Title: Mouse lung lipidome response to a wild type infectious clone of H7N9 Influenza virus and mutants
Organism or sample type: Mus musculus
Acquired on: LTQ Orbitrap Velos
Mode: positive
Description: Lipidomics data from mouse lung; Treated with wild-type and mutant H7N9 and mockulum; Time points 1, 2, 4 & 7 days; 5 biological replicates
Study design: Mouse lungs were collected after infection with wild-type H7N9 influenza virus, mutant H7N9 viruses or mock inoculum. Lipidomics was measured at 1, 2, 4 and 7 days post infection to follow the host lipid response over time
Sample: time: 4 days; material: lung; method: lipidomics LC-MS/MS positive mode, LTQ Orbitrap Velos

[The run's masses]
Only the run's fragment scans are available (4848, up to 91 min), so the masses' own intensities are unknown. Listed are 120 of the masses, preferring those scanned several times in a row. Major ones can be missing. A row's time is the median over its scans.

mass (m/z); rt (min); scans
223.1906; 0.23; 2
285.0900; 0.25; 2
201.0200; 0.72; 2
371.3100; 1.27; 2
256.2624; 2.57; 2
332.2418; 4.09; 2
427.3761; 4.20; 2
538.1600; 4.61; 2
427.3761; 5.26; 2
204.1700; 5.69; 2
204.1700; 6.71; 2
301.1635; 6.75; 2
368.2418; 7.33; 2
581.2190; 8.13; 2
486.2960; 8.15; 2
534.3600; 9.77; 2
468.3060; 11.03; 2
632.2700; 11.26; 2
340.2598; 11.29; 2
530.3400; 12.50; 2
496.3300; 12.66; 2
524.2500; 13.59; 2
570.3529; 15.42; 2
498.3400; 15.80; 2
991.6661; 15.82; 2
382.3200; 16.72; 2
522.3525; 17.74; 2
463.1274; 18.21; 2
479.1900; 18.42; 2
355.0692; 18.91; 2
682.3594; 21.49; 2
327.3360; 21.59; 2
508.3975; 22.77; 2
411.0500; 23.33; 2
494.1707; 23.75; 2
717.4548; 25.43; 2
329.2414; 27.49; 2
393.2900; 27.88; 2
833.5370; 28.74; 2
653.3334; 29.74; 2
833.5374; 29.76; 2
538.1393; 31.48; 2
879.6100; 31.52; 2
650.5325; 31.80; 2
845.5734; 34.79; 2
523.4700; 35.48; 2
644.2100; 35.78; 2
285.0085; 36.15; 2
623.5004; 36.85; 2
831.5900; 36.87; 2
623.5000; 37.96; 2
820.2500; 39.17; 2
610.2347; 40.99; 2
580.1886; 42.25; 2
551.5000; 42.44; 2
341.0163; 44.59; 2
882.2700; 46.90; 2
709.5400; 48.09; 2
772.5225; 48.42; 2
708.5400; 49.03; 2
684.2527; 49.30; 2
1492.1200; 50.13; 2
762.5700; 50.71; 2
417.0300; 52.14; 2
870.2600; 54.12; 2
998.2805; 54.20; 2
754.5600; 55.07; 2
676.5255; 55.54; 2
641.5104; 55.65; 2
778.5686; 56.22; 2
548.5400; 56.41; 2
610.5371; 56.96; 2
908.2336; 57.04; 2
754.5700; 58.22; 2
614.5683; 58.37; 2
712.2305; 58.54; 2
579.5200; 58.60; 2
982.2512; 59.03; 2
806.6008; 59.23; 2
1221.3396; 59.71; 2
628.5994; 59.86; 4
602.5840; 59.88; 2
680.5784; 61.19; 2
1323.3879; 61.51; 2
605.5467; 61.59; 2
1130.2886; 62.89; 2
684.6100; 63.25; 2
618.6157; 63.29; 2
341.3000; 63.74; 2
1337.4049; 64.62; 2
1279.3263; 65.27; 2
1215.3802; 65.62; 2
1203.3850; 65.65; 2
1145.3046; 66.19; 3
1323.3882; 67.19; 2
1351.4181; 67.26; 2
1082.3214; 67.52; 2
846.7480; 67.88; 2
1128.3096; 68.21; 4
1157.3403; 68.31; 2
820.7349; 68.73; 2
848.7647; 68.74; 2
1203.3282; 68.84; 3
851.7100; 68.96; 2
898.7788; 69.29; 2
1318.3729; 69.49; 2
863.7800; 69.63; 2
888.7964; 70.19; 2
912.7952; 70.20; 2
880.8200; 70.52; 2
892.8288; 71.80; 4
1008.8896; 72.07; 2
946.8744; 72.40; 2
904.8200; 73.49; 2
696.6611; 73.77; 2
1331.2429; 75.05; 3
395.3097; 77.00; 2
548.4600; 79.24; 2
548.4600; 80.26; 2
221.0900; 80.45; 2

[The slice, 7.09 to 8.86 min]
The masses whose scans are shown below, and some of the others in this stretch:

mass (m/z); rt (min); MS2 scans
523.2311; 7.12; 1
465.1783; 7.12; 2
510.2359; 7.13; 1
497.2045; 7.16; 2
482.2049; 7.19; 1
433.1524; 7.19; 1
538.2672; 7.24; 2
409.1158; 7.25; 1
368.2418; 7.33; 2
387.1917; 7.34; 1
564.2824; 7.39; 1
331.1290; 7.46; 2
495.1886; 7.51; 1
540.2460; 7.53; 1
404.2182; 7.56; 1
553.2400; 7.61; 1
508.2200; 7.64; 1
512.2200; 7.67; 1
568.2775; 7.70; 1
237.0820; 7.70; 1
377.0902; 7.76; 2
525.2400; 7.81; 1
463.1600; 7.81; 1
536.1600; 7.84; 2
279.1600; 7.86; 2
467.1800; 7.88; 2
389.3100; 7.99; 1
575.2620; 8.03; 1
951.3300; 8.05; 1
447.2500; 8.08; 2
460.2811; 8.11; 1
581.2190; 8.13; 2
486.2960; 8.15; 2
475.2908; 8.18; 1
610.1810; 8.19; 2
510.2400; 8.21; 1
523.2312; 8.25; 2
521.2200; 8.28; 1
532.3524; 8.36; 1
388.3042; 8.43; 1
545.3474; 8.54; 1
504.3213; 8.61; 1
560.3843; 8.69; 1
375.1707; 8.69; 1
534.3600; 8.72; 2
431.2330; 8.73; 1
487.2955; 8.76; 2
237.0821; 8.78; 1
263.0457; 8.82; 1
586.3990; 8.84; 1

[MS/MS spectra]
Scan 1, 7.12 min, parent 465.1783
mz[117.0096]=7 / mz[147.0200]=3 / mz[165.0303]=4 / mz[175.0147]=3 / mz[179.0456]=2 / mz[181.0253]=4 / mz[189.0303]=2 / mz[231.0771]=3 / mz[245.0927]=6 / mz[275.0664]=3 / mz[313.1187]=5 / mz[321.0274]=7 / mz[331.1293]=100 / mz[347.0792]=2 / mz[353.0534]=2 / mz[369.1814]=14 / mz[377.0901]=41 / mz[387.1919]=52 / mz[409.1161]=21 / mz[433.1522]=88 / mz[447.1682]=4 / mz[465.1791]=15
Neutral losses: CH4O to 433.1522, C4H8 to 409.1161. Formula candidates: C20H35O8P2+ 0.53. Top candidate: [M+H]+ of C20H34O8P2. If C20H35O8P2+: peaks explained: 447.1682 C20H33O7P2+, 433.1522 C19H31O7P2+, 409.1161 C16H27O8P2+, 377.0901 C15H23O7P2+, 369.1814 C19H30O5P+, 321.0274 C11H15O7P2+, 313.1187 C15H22O5P+, 245.0927 C11H18O4P+, 181.0253 C5H10O5P+. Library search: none.

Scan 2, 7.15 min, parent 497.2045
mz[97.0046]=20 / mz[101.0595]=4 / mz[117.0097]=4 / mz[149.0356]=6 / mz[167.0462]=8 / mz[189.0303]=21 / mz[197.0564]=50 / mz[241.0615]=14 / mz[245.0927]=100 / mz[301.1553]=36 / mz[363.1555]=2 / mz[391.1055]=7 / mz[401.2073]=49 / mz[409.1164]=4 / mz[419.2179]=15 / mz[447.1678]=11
Tentative composition C21H39O9P2+.
Peak assignments:
- 97.0046 = CH6O3P+
- 149.0356 = C5H10O3P+
- 167.0462 = C5H12O4P+
- 189.0303 = C7H10O4P+
- 197.0564 = C6H14O5P+
- 241.0615 = C11H14O4P+
- 245.0927 = C11H18O4P+
- 301.1553 = C15H26O4P+ (loss of C6H13O5P)
- 401.2073 = C20H34O6P+ (loss of CH5O3P)
- 447.1678 = C20H33O7P2+

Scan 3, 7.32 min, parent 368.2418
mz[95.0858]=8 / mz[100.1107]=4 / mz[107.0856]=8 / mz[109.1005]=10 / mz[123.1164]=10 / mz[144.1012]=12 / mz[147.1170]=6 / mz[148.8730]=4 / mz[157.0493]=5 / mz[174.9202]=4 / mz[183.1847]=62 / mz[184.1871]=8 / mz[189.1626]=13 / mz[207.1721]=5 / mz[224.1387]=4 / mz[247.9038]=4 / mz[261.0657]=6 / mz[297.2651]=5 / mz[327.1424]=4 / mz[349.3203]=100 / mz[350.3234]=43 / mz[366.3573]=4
Tentative composition C20H34NO5+. This scan alone may not settle the call.

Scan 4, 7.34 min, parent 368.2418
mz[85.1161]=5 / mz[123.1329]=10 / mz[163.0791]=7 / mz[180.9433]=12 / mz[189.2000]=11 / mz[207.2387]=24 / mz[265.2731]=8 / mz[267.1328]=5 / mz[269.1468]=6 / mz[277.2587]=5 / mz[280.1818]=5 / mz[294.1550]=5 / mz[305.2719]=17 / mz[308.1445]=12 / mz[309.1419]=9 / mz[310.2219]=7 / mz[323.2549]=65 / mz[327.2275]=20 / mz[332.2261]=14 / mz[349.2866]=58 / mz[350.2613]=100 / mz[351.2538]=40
Tentative composition C20H34NO5+. This scan alone may not settle the call. Much of the strong signal is not assigned to this ion.

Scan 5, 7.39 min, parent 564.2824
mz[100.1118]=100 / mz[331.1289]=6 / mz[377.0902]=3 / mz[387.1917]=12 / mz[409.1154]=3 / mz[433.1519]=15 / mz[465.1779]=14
Low-mass fragments fit 100.1118 C6H14N+. Formula candidates: C35H38N3O4+ 0.19. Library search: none.

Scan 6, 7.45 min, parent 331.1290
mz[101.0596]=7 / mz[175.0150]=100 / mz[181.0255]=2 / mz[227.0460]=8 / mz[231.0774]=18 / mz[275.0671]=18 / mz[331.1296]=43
Tentative composition C15H24O6P+.
Chance of each structure for C15H23O6P [M+H]+:
- CCCCOP(=O)(OCC1(CO)COC1)Oc1ccccc1 (in silico), p=0.15
- other, p=0.85
Peak assignments:
- 101.0596 = C5H9O2+
- 175.0150 = C6H8O4P+ (loss of C9H16O2)
- 227.0460 = C10H12O4P+ (loss of C5H12O2)
- 231.0774 = C10H16O4P+ (loss of C5H8O2)
- 275.0671 = C11H16O6P+ (loss of C4H8)
- 331.1296 = C15H24O6P+ precursor

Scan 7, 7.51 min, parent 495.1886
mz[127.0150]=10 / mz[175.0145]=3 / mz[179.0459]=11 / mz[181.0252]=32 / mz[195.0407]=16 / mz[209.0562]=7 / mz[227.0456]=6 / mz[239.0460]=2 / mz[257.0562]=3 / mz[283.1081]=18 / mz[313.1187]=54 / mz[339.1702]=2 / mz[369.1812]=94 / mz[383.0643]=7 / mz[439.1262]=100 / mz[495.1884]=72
Neutral losses: C4H8 to 439.1262. Formula candidates: C21H37O9P2+ 0.81. Top candidate: [M+H]+ of C21H36O9P2. If C21H37O9P2+: assigned product ions: 439.1262 C17H29O9P2+, 383.0643 C13H21O9P2+, 369.1812 C19H30O5P+, 313.1187 C15H22O5P+, 283.1081 C14H20O4P+, 227.0456 C10H12O4P+, 209.0562 C7H14O5P+, 195.0407 C6H12O5P+, 181.0252 C5H10O5P+, 179.0459 C6H12O4P+, 127.0150 C2H8O4P+. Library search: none.

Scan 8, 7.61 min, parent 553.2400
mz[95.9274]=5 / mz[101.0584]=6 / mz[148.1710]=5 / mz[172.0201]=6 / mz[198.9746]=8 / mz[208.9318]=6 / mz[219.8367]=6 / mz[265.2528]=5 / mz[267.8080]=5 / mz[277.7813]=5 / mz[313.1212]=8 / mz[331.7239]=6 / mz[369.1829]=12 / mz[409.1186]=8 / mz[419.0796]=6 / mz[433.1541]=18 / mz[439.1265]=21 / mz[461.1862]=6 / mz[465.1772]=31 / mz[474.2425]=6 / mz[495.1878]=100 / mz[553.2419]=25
[M+H]+ of C30H31F3N4O3; best candidate, uncertain: DDR1-IN-1, CCN1CCN(Cc2ccc(C(=O)Nc3ccc(C)c(Oc4ccc5c(c4)CC(=O)N5)c3)cc2C(F)(F)F)CC1.
Chance of each structure for C30H31F3N4O3 [M+H]+:
- DDR1-IN-1, CCN1CCN(Cc2ccc(C(=O)Nc3ccc(C)c(Oc4ccc5c(c4)CC(=O)N5)c3)cc2C(F)(F)F)CC1, p=0.70
- other, p=0.30
Peak assignments:
- 409.1186 = C28H16F3+
- 439.1265 = C24H18F3N2O3+ (loss of C6H14N2)
- 465.1772 = C27H24F3N2O2+ (loss of C3H8N2O)
- 495.1878 = C28H26F3N2O3+ (loss of C2H6N2)
- 553.2419 = C30H32F3N4O3+ precursor

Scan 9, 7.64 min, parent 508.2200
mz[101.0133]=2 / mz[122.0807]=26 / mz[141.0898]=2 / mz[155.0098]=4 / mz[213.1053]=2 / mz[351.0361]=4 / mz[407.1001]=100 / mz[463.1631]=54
Neutral losses: C2H7N to 463.1631. Low-mass fragments fit 122.0807 C4H12NO3+. No confident formula. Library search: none.

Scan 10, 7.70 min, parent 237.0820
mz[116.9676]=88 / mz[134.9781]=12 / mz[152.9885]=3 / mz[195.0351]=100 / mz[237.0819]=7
Likely inorganic or metal-containing ion.

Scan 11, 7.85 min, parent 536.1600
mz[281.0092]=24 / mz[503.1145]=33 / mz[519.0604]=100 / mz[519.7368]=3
Likely siloxane background ion. This scan alone may not settle the call.

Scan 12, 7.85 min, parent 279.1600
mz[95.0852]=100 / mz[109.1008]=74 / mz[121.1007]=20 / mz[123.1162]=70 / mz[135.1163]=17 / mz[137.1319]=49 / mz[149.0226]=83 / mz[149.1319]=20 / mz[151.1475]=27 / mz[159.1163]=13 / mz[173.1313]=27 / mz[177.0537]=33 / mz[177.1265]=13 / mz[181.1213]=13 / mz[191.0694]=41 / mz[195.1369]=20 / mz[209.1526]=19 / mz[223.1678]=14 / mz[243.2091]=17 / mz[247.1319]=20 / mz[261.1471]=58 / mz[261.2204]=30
Formula candidates: C13H27O4S+ 0.63. Top candidate: [M+H]+ of C13H26O4S. If C13H27O4S+: assigned product ions: 209.1526 C13H21O2+, 195.1369 C12H19O2+, 181.1213 C11H17O2+, 177.1265 C12H17O+, 173.1313 C13H17+, 159.1163 C12H15+, 151.1475 C11H19+, 149.1319 C11H17+, 137.1319 C10H17+, 135.1163 C10H15+, 123.1162 C9H15+, 121.1007 C9H13+, 109.1008 C8H13+, 95.0852 C7H11+. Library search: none.

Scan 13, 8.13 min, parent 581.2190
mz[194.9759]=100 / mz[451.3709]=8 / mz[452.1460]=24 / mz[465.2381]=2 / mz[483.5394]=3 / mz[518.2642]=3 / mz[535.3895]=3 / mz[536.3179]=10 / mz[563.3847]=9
Formula candidates: C28H37O13+ 0.11. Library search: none.

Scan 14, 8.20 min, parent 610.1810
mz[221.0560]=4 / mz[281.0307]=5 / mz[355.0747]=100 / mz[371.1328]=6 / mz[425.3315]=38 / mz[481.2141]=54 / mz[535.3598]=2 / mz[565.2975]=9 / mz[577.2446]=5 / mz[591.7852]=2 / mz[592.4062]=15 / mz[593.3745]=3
Likely siloxane background ion. This scan alone may not settle the call.

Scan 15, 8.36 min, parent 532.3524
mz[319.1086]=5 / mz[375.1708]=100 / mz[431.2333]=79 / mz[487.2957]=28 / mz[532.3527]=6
Neutral losses: C2H7N to 487.2957. Formula candidates: C31H51NO4P+ 0.37. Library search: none.

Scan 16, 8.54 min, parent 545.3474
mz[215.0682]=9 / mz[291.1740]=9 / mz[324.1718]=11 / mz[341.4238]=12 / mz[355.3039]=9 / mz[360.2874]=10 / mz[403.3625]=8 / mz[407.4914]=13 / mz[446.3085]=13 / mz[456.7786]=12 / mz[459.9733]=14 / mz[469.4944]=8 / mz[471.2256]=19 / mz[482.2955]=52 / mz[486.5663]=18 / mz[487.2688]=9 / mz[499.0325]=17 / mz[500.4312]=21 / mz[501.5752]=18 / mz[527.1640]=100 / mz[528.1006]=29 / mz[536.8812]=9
Tentative composition C31H50N2O4P+. Another ion of the same compound would help confirm this. Much of the strong signal is not assigned to this ion.

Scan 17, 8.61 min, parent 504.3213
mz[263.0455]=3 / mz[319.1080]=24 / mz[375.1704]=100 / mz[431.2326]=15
Likely formula C29H43O4P ([M+NH4]+, ion C29H47NO4P+).
Chance of each structure for C29H43O4P [M+NH4]+:
- CC(C)(C)c1cc2c(c(C(C)(C)C)c1)OP(=O)(O)Oc1c(cc(C(C)(C)C)cc1C(C)(C)C)C2, p=0.37
- other, p=0.63
Peak assignments:
- 319.1080 = C17H20O4P+ (loss of C12H27N)
- 375.1704 = C21H28O4P+ (loss of C8H19N)
- 431.2326 = C25H36O4P+ (loss of C4H11N)

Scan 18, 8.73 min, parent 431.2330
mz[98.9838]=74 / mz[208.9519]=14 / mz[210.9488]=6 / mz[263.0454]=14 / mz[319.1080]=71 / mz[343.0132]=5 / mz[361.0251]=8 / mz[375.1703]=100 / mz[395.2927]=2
Neutral losses: C4H8 to 375.1703. Formula candidates: C25H36O4P+ 0.12. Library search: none.

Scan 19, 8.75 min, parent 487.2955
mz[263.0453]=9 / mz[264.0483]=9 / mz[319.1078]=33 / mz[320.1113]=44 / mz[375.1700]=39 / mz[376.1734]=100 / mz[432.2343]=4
Tentative composition C29H44O4P+. Much of the strong signal is not assigned to this ion.

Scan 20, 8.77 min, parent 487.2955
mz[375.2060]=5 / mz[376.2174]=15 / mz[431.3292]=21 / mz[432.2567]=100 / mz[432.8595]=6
Likely formula C29H43O4P ([M+H]+, ion C29H44O4P+). This scan alone may not settle the call.
Chance of each structure for C29H43O4P [M+H]+:
- CC(C)(C)c1cc2c(c(C(C)(C)C)c1)OP(=O)(O)Oc1c(cc(C(C)(C)C)cc1C(C)(C)C)C2, p=0.38
- CC(C)(C)c1ccc2c(C(C)(C)C)c1Cc1c(C(C)(C)C)ccc(c1C(C)(C)C)OP(=O)(O)O2, p=0.03
- COP1(=O)Oc2c(cc(C(C)(C)C)cc2C(C)(C)C)-c2cc(C(C)(C)C)cc(C(C)(C)C)c2O1, p=0.03
- CC(C)(C)c1cc2c(c(C(C)(C)C)c1)Cc1c(cc(C(C)(C)C)cc1C(C)(C)C)OP(=O)(O)O2, p=0.03
- other, p=0.53
Peak assignments:
- 375.2060 = C22H32O3P+ (loss of C7H12O)

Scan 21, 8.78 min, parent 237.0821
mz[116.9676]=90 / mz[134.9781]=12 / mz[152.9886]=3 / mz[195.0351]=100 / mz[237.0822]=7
Likely inorganic or metal-containing ion.

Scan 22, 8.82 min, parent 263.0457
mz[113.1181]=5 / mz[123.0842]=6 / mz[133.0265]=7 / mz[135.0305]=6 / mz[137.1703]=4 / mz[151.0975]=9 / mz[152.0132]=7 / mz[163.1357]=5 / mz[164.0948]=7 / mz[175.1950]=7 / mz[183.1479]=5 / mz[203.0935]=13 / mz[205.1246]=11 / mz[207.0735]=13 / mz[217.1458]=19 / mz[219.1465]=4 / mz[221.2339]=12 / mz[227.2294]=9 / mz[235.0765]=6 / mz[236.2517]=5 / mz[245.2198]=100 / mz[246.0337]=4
Tentative composition C13H12O4P+. This scan alone may not settle the call. Much of the strong signal is not assigned to this ion.

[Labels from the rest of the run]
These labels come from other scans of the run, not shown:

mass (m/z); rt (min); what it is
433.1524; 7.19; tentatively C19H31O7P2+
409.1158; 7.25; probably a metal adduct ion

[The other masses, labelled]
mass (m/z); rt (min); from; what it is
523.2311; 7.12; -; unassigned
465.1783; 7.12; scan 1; unassigned
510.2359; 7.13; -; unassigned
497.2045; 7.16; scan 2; tentatively C21H39O9P2+
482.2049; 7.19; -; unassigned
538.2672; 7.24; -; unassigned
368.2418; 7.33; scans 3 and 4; tentatively C20H34NO5+
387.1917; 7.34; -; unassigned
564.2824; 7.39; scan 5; unassigned
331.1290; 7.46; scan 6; tentatively C15H24O6P+
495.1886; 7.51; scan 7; unassigned
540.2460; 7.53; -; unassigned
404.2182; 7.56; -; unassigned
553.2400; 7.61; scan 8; tentatively DDR1-IN-1, C30H31F3N4O3 [M+H]+
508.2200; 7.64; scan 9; unassigned
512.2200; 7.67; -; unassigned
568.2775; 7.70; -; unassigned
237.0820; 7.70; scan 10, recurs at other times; probably an inorganic or metal-containing ion (perhaps background, or a peak's tail)
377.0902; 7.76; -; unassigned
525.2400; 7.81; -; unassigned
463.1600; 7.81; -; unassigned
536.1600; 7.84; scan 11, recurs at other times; probably a siloxane background ion (perhaps background, or a peak's tail)
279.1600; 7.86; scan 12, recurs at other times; unassigned (perhaps background, or a peak's tail)
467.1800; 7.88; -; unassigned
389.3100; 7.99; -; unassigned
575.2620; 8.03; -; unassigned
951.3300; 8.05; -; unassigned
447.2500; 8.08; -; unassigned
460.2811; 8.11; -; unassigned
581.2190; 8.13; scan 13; unassigned
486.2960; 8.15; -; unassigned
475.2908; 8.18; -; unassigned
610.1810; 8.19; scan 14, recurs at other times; probably a siloxane background ion (perhaps background, or a peak's tail)
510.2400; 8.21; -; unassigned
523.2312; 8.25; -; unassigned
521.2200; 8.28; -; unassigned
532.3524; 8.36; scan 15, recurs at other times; unassigned (perhaps background, or a peak's tail)
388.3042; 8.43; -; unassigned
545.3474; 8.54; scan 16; tentatively C31H50N2O4P+ (the spectrum may be mixed)
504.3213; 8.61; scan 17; probably C29H43O4P [M+NH4]+
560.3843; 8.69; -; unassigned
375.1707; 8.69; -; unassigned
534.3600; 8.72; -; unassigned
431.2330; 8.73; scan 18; unassigned
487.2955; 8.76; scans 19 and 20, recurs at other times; probably C29H43O4P [M+H]+ (perhaps background, or a peak's tail)
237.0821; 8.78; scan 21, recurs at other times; probably an inorganic or metal-containing ion (perhaps background, or a peak's tail)
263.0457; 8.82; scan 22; tentatively C13H12O4P+ (the spectrum may be mixed)
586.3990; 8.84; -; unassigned